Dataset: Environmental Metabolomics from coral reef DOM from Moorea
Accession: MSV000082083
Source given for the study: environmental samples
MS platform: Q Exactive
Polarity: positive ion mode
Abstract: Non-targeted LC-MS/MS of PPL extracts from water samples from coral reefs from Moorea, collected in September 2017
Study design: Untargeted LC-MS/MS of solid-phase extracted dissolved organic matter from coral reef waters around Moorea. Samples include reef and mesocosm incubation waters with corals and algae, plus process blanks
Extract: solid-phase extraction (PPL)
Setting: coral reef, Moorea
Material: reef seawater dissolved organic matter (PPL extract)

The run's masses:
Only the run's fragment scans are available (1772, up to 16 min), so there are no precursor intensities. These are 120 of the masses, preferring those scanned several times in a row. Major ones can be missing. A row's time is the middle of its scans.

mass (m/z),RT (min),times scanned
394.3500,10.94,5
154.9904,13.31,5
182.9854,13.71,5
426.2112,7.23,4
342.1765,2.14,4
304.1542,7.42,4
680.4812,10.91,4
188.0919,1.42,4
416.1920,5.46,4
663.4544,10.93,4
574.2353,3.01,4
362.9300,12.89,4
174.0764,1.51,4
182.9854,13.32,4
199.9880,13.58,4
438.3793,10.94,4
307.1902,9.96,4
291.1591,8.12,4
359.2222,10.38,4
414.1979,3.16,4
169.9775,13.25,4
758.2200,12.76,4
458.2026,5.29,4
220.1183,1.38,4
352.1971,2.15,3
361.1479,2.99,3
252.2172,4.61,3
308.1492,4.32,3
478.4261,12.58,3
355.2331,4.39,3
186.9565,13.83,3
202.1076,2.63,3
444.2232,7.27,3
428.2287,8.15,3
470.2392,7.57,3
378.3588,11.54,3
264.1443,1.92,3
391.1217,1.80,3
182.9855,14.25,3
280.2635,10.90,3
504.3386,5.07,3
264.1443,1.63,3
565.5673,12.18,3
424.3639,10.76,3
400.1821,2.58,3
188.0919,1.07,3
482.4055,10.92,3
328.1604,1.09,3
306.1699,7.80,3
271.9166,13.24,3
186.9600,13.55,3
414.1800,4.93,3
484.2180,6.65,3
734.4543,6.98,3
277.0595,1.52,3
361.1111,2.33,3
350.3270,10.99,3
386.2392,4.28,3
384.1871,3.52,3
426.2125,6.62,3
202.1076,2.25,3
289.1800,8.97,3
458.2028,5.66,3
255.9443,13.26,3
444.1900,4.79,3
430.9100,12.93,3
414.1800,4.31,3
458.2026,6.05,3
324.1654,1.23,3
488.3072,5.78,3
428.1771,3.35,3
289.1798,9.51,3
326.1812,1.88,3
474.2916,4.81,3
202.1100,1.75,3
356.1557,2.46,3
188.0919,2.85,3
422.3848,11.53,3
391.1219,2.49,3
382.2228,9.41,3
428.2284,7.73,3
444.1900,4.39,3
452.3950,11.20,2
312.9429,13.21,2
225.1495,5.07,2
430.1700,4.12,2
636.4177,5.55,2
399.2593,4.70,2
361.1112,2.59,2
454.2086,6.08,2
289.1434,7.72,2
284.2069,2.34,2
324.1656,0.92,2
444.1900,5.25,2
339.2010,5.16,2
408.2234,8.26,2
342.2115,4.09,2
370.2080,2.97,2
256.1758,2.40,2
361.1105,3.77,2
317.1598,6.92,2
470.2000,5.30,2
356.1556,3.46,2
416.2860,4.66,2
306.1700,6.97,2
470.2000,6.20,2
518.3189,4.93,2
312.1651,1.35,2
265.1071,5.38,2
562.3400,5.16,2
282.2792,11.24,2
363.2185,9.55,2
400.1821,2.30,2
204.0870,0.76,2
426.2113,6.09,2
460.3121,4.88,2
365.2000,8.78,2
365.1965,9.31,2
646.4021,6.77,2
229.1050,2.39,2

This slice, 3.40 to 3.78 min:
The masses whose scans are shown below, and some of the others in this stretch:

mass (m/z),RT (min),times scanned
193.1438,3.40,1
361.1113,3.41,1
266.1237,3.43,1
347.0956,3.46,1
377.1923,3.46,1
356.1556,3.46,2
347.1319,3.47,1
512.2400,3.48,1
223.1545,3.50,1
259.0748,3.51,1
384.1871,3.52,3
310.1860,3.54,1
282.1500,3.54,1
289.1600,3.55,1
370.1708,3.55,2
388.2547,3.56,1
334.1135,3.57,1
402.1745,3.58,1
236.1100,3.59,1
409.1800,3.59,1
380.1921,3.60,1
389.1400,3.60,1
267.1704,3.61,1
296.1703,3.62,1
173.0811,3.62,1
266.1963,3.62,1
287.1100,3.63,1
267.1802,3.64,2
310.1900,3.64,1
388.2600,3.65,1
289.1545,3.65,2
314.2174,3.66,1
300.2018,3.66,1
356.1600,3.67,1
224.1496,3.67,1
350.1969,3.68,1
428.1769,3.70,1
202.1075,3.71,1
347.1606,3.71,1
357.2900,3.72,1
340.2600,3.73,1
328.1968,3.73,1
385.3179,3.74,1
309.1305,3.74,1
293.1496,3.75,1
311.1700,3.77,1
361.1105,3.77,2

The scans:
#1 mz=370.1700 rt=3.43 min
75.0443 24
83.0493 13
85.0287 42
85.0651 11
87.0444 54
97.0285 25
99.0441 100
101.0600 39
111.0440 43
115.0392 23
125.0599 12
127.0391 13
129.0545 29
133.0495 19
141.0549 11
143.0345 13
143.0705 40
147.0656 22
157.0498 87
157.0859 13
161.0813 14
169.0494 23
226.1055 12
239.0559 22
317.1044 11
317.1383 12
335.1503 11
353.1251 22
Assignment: Small ions: 161.0813 C7H13O4+, 157.0859 C8H13O3+, 157.0498 C7H9O4+, 147.0656 C6H11O4+, 143.0705 C7H11O3+, 141.0549 C7H9O3+, 129.0545 C6H9O3+, 127.0391 C6H7O3+, 125.0599 C7H9O2+, 115.0392 C5H7O3+, 111.0440 C6H7O2+, 101.0600 C5H9O2+, 99.0441 C5H7O2+, 97.0285 C5H5O2+, 87.0444 C4H7O2+, 85.0651 C5H9O+, 85.0287 C4H5O2+, 83.0493 C5H7O+, 75.0443 C3H7O2+.

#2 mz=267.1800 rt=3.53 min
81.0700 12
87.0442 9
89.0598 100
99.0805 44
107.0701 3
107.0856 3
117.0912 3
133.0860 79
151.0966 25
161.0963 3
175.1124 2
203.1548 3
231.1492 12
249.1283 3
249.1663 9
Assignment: Likely formula C12H26O6 ([M+H]+, ion C12H27O6+). Estimated probability 0.99.
Peak formulas, by exact mass:
  81.0700: C6H9+
  87.0442: C4H7O2+
  89.0598: C4H9O2+ (C8H18O4 lost)
  99.0805: C6H11O+
  133.0860: C6H13O3+ (C6H14O3 lost)
  151.0966: C6H15O4+ (C6H12O2 lost)

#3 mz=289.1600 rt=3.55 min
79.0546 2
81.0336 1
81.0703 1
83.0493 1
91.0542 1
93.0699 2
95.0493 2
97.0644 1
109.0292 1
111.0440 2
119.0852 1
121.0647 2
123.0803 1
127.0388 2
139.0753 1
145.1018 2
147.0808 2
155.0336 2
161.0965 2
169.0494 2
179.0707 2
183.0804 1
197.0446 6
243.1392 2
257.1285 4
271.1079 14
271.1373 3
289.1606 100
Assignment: Small ions: 145.1018 C11H13+, 123.0803 C8H11O+, 121.0647 C8H9O+, 119.0852 C9H11+, 111.0440 C6H7O2+, 95.0493 C6H7O+, 93.0699 C7H9+, 91.0542 C7H7+, 83.0493 C5H7O+, 81.0703 C6H9+, 81.0336 C5H5O+, 79.0546 C6H7+.

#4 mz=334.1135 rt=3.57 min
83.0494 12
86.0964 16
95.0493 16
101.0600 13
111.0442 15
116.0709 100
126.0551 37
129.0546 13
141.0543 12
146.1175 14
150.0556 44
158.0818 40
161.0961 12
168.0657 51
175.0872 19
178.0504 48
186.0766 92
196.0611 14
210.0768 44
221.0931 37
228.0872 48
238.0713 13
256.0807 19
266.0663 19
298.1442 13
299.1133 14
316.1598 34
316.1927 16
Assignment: Likely formula C13H19NO9 ([M+H]+, ion C13H20NO9+). Estimated probability 0.80.
Peak formulas, by exact mass:
  83.0494: C5H7O+
  86.0964: C5H12N+
  95.0493: C6H7O+
  101.0600: C5H9O2+
  111.0442: C6H7O2+
  116.0709: C5H10NO2+
  126.0551: C6H8NO2+
  129.0546: C6H9O3+
  141.0543: C7H9O3+ (C6H11NO6 lost)
  146.1175: C7H16NO2+ (C6H4O7 lost)
  150.0556: C8H8NO2+ (C5H12O7 lost)
  158.0818: C7H12NO3+ (C6H8O6 lost)
  161.0961: C11H13O+ (C2H7NO8 lost)
  168.0657: C8H10NO3+ (C5H10O6 lost)
  178.0504: C9H8NO3+
  186.0766: C8H12NO4+ (C5H8O5 lost)
  196.0611: C9H10NO4+ (C4H10O5 lost)
  210.0768: C10H12NO4+ (C3H8O5 lost)
  228.0872: C10H14NO5+ (C3H6O4 lost)
  238.0713: C11H12NO5+
  266.0663: C12H12NO6+

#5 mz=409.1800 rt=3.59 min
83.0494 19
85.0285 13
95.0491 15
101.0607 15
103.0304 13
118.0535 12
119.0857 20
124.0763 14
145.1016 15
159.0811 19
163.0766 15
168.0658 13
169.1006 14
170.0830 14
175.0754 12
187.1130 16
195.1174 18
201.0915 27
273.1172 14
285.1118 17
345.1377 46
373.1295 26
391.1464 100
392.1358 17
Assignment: Small ions: 168.0658 C8H10NO3+, 145.1016 C11H13+, 124.0763 C7H10NO+, 119.0857 C9H11+, 95.0491 C6H7O+, 85.0285 C4H5O2+, 83.0494 C5H7O+.

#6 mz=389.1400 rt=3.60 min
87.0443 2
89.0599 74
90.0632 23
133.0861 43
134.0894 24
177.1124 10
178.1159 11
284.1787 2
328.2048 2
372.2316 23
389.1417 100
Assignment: Small ions: 133.0861 C6H13O3+, 89.0599 C4H9O2+.

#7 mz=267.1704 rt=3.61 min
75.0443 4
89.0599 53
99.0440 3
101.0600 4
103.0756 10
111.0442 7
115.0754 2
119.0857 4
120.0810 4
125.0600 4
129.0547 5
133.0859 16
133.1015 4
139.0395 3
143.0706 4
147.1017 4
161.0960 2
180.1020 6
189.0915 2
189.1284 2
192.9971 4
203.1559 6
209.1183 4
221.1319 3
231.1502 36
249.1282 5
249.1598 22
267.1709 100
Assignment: The ion is C14H23N2O3+. Estimated probability 1.00.
Peak formulas, by exact mass:
  75.0443: C3H7O2+ (C11H16N2O lost)
  99.0440: C5H7O2+ (C9H16N2O lost)
  101.0600: C5H9O2+ (C9H14N2O lost)
  103.0756: C5H11O2+ (C9H12N2O lost)
  111.0442: C6H7O2+ (C8H16N2O lost)
  119.0857: C9H11+ (C5H12N2O3 lost)
  120.0810: C8H10N+ (C6H13NO3 lost)
  125.0600: C7H9O2+ (C7H14N2O lost)
  129.0547: C6H9O3+ (C8H14N2 lost)
  133.1015: C10H13+ (C4H10N2O3 lost)
  139.0395: C7H7O3+ (C7H16N2 lost)
  143.0706: C7H11O3+ (C7H12N2 lost)
  147.1017: C7H15O3+ (C7H8N2 lost)
  180.1020: C10H14NO2+ (C4H9NO lost)
  209.1183: C12H17O3+ (C2H6N2 lost)
  231.1502: C14H19N2O+ (2 H2O lost)
  249.1598: C14H21N2O2+ (H2O lost)
  267.1709: C14H23N2O3+ (precursor)

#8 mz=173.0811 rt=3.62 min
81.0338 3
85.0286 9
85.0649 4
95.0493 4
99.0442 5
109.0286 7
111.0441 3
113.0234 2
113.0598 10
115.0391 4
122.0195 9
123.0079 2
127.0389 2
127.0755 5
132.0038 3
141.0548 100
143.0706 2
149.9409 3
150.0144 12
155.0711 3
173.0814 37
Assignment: The ion is C8H13O4+. Estimated probability 1.00.
Peak formulas, by exact mass:
  85.0286: C4H5O2+ (C4H8O2 lost)
  85.0649: C5H9O+ (C3H4O3 lost)
  95.0493: C6H7O+ (C2H6O3 lost)
  99.0442: C5H7O2+ (C3H6O2 lost)
  109.0286: C6H5O2+
  113.0598: C6H9O2+ (C2H4O2 lost)
  115.0391: C5H7O3+ (C3H6O lost)
  127.0755: C7H11O2+ (CH2O2 lost)
  141.0548: C7H9O3+ (CH4O lost)
  173.0814: C8H13O4+ (precursor)

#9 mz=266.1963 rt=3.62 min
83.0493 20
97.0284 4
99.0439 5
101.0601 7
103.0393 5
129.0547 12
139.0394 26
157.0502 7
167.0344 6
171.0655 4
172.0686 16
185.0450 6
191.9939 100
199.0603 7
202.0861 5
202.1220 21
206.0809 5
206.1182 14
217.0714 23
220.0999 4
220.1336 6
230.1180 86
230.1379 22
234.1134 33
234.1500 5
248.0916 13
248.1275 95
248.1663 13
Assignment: Best ion formula, uncertain: C12H28NO5+. Another ion of the same compound would help confirm this. Some main peaks are unassigned, so the spectrum may be mixed.

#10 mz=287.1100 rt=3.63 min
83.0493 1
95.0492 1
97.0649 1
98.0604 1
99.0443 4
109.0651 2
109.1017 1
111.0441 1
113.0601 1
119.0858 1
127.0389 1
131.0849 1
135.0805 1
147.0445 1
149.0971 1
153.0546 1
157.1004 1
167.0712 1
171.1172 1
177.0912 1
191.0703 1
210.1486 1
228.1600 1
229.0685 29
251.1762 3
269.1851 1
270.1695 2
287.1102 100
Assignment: Best ion formula, uncertain: C11H20NaO7+. Another ion of the same compound would help confirm this. Estimated probability 0.62.
Peak formulas, by exact mass:
  83.0493: C5H7O+
  99.0443: C5H7O2+ (C6H13NaO5 lost)
  109.0651: C7H9O+
  111.0441: C6H7O2+
  229.0685: C8H14NaO6+ (C3H6O lost)
  287.1102: C11H20NaO7+ (precursor)

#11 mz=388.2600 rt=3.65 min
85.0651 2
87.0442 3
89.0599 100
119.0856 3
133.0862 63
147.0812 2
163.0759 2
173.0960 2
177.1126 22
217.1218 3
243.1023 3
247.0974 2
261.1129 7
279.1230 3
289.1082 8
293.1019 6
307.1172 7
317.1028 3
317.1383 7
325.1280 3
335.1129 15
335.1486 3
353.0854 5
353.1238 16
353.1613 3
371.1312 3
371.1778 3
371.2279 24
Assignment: Small ions: 133.0862 C6H13O3+, 89.0599 C4H9O2+.

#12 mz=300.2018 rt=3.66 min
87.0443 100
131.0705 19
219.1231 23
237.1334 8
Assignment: Tentatively Hexaethylene glycol, OCCOCCOCCOCCOCCOCCO (C12H26O7, [M+NH4]+). Estimated probability 0.61.
Possible structures for C12H26O7 [M+NH4]+ (probability):
  Hexaethylene glycol, OCCOCCOCCOCCOCCOCCO: 0.61
  other: 0.39
Peak formulas, by exact mass:
  87.0443: C4H7O2+
  131.0705: C6H11O3+
  219.1231: C10H19O5+
  237.1334: C10H21O6+

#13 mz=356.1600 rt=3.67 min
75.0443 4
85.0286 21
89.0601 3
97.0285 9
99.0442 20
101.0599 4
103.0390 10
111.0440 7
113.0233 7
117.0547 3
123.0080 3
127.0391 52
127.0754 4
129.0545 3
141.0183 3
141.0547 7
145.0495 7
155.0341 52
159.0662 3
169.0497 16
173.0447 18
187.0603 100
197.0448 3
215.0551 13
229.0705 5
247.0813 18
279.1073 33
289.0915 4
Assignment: Small ions: 169.0497 C8H9O4+, 155.0341 C7H7O4+, 141.0547 C7H9O3+, 127.0391 C6H7O3+, 113.0233 C5H5O3+, 111.0440 C6H7O2+, 103.0390 C4H7O3+, 99.0442 C5H7O2+, 97.0285 C5H5O2+, 85.0286 C4H5O2+.

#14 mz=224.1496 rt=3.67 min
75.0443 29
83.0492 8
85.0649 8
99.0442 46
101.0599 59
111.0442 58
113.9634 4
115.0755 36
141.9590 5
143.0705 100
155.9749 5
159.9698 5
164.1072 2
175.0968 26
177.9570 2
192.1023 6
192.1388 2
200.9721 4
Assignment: Likely formula C9H18O5 ([M+NH4]+, ion C9H22NO5+). Estimated probability 0.94. Class: Organooxygen compounds.
Peak formulas, by exact mass:
  75.0443: C3H7O2+ (C6H15NO3 lost)
  83.0492: C5H7O+
  85.0649: C5H9O+
  99.0442: C5H7O2+
  101.0599: C5H9O2+
  111.0442: C6H7O2+
  115.0755: C6H11O2+
  143.0705: C7H11O3+
  175.0968: C8H15O4+

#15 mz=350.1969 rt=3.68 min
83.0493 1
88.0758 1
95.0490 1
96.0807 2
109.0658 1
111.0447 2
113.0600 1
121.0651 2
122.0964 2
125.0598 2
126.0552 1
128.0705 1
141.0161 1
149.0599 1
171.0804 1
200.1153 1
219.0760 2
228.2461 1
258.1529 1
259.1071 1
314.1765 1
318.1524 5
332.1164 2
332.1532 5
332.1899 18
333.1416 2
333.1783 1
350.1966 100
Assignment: Best ion formula, uncertain: C19H28NO5+. A better scan would help confirm this.

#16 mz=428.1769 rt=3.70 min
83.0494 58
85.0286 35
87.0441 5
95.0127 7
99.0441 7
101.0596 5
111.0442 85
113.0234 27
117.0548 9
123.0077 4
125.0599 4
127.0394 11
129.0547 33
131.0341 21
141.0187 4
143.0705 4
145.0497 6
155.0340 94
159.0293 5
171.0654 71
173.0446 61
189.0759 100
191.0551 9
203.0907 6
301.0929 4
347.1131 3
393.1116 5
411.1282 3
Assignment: Likely formula C16H26O12 ([M+NH4]+, ion C16H30NO12+). Estimated probability 0.99. Class: Organooxygen compounds.
Peak formulas, by exact mass:
  83.0494: C5H7O+
  85.0286: C4H5O2+
  87.0441: C4H7O2+
  95.0127: C5H3O2+
  99.0441: C5H7O2+
  101.0596: C5H9O2+
  111.0442: C6H7O2+
  113.0234: C5H5O3+
  117.0548: C5H9O3+
  127.0394: C6H7O3+
  129.0547: C6H9O3+
  131.0341: C5H7O4+
  143.0705: C7H11O3+
  145.0497: C6H9O4+
  155.0340: C7H7O4+
  159.0293: C6H7O5+
  171.0654: C8H11O4+
  173.0446: C7H9O5+
  189.0759: C8H13O5+
  191.0551: C7H11O6+
  203.0907: C9H15O5+
  301.0929: C13H17O8+

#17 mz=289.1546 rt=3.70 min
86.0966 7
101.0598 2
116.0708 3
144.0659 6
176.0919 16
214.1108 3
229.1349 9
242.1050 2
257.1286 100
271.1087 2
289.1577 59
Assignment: Neutral losses: CH4O to 257.1286. Ranked ion formulas (unconfirmed): C16H21N2O3+ 0.76. Top candidate: [M+H]+ of C16H20N2O3. Under C16H21N2O3+: fragment formulas: 257.1286 C15H17N2O2+, 144.0659 C6H10NO3+, 86.0966 C5H12N+.

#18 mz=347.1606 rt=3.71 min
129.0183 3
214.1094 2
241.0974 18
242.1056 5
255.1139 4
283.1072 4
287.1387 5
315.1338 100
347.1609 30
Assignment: Tentatively COc1cc(-c2nc3c(n2O)C(=O)CC(C)(C)C3)cc(OC)c1OC or a related isomer (C18H22N2O5, [M+H]+). Estimated probability 0.52.
Peak formulas, by exact mass:
  241.0974: C14H13N2O2+ (C4H10O3 lost)
  255.1139: C15H15N2O2+ (C3H8O3 lost)
  287.1387: C16H19N2O3+ (C2H4O2 lost)
  315.1338: C17H19N2O4+ (CH4O lost)
  347.1609: C18H23N2O5+ (precursor)

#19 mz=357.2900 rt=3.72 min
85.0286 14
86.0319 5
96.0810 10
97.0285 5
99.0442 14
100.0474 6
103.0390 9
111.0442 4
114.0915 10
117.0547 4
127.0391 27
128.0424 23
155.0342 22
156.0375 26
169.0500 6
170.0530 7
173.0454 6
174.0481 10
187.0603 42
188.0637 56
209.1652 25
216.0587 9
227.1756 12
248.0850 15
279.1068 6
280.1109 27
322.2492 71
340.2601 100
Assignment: Small ions: 155.0342 C7H7O4+, 127.0391 C6H7O3+, 114.0915 C6H12NO+, 103.0390 C4H7O3+, 99.0442 C5H7O2+, 97.0285 C5H5O2+, 96.0810 C6H10N+, 85.0286 C4H5O2+.

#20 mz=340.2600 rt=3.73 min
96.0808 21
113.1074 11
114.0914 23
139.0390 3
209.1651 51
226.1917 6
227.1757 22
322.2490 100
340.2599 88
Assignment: The ion is C18H34N3O3+. Estimated probability 0.99. Class: Lactams.
Peak formulas, by exact mass:
  96.0808: C6H10N+
  113.1074: C6H13N2+
  114.0914: C6H12NO+
  209.1651: C12H21N2O+ (C6H13NO2 lost)
  226.1917: C12H24N3O+ (C6H10O2 lost)
  227.1757: C12H23N2O2+ (C6H11NO lost)
  322.2490: C18H32N3O2+ (H2O lost)
  340.2599: C18H34N3O3+ (precursor)

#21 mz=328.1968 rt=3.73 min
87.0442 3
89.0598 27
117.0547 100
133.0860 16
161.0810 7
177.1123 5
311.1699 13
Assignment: [M+NH4]+ of C13H26O8, probably COC(=O)COCCOCCOCCOCCOCCO. Estimated probability 0.73. Class: Carboxylic acids and derivatives.
Possible structures for C13H26O8 [M+NH4]+ (probability):
  COC(=O)COCCOCCOCCOCCOCCO: 0.73
  other: 0.27
Peak formulas, by exact mass:
  89.0598: C4H9O2+
  117.0547: C5H9O3+
  133.0860: C6H13O3+ (C7H17NO5 lost)
  161.0810: C7H13O4+
  177.1123: C8H17O4+ (C5H13NO4 lost)
  311.1699: C13H27O8+ (NH3 lost)

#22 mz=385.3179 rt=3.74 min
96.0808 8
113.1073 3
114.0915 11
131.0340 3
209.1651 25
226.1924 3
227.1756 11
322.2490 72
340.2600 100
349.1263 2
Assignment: Neutral losses: C2H7N to 340.2600. Small ions: 114.0915 C6H12NO+, 96.0808 C6H10N+. Ranked ion formulas (unconfirmed): C20H41N4O3+ 0.41.

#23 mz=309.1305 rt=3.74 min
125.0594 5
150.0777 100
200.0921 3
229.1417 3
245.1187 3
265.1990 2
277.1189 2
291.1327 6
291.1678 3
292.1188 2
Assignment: Likely formula C12H16N6O4 ([M+H]+, ion C12H17N6O4+). Estimated probability 0.95. Class: Purine nucleosides.
Possible structures for C12H16N6O4 [M+H]+ (probability):
  CNC(=O)C1OC(n2cnc3c(NC)ncnc32)C(O)C1O: 0.27
  other: 0.73
Peak formulas, by exact mass:
  125.0594: C7H9O2+ (C5H8N6O2 lost)
  150.0777: C6H8N5+ (C6H9NO4 lost)

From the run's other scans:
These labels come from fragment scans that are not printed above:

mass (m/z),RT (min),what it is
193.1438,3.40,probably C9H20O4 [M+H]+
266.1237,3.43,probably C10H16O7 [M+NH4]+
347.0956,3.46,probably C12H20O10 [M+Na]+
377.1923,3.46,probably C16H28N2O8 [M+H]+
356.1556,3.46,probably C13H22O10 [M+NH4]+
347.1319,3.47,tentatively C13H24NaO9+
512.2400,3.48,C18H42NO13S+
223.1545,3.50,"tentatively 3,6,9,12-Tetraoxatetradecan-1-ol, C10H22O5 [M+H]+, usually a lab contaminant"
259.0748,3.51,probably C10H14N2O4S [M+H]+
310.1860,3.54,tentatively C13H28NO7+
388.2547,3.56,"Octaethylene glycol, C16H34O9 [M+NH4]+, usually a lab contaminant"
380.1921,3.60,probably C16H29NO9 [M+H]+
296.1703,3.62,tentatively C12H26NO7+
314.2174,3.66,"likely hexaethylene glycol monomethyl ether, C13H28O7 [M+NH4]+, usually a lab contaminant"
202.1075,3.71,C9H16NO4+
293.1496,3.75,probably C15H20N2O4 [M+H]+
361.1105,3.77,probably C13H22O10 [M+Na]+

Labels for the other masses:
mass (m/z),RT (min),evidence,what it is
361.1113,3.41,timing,probably [M+Na]+ of the molecule that gives 356.1556 (C13H22O10)
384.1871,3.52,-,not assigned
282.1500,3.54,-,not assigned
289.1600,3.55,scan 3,not assigned
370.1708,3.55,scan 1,not assigned
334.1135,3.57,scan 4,probably C13H19NO9 [M+H]+
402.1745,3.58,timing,probably [M+Na]+ of the molecule that gives 380.1921 (C16H29NO9)
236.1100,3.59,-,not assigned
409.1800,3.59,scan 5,not assigned
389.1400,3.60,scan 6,not assigned
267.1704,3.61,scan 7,C14H23N2O3+
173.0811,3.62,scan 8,C8H13O4+
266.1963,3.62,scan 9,tentatively C12H28NO5+ (the spectrum may be mixed)
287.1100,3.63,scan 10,tentatively C11H20NaO7+
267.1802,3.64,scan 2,probably C12H26O6 [M+H]+
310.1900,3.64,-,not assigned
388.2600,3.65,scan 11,not assigned
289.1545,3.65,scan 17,not assigned
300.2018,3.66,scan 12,"tentatively Hexaethylene glycol, C12H26O7 [M+NH4]+, usually a lab contaminant"
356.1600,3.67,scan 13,not assigned
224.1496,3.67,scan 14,probably C9H18O5 [M+NH4]+
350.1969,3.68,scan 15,tentatively C19H28NO5+
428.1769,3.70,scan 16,probably C16H26O12 [M+NH4]+
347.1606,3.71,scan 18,"tentatively COc1cc(-c2nc3c(n2O)C(=O)CC(C)(C)C3)cc(OC)c1OC or an isomer, C18H22N2O5 [M+H]+"
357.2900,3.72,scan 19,not assigned
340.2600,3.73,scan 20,C18H34N3O3+
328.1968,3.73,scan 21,"likely COC(=O)COCCOCCOCCOCCOCCO, C13H26O8 [M+NH4]+, usually a lab contaminant"
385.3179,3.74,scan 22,not assigned
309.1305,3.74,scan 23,probably C12H16N6O4 [M+H]+
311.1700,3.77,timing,"probably [M+H]+ of the molecule that gives 328.1968 (likely COC(=O)COCCOCCOCCOCCOCCO), usually a lab contaminant"

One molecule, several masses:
- At 3.46 min, 2 masses probably come from one molecule, C13H22O10: 356.1556 [M+NH4]+ and 361.1113 [M+Na]+.
- At 3.60 min, 2 masses probably come from one molecule, C16H29NO9: 380.1921 [M+H]+ and 402.1745 [M+Na]+.
- At 3.73 min, 2 masses probably come from one molecule, likely COC(=O)COCCOCCOCCOCCOCCO (C13H26O8), usually a lab contaminant: 328.1968 [M+NH4]+ and 311.1700 [M+H]+.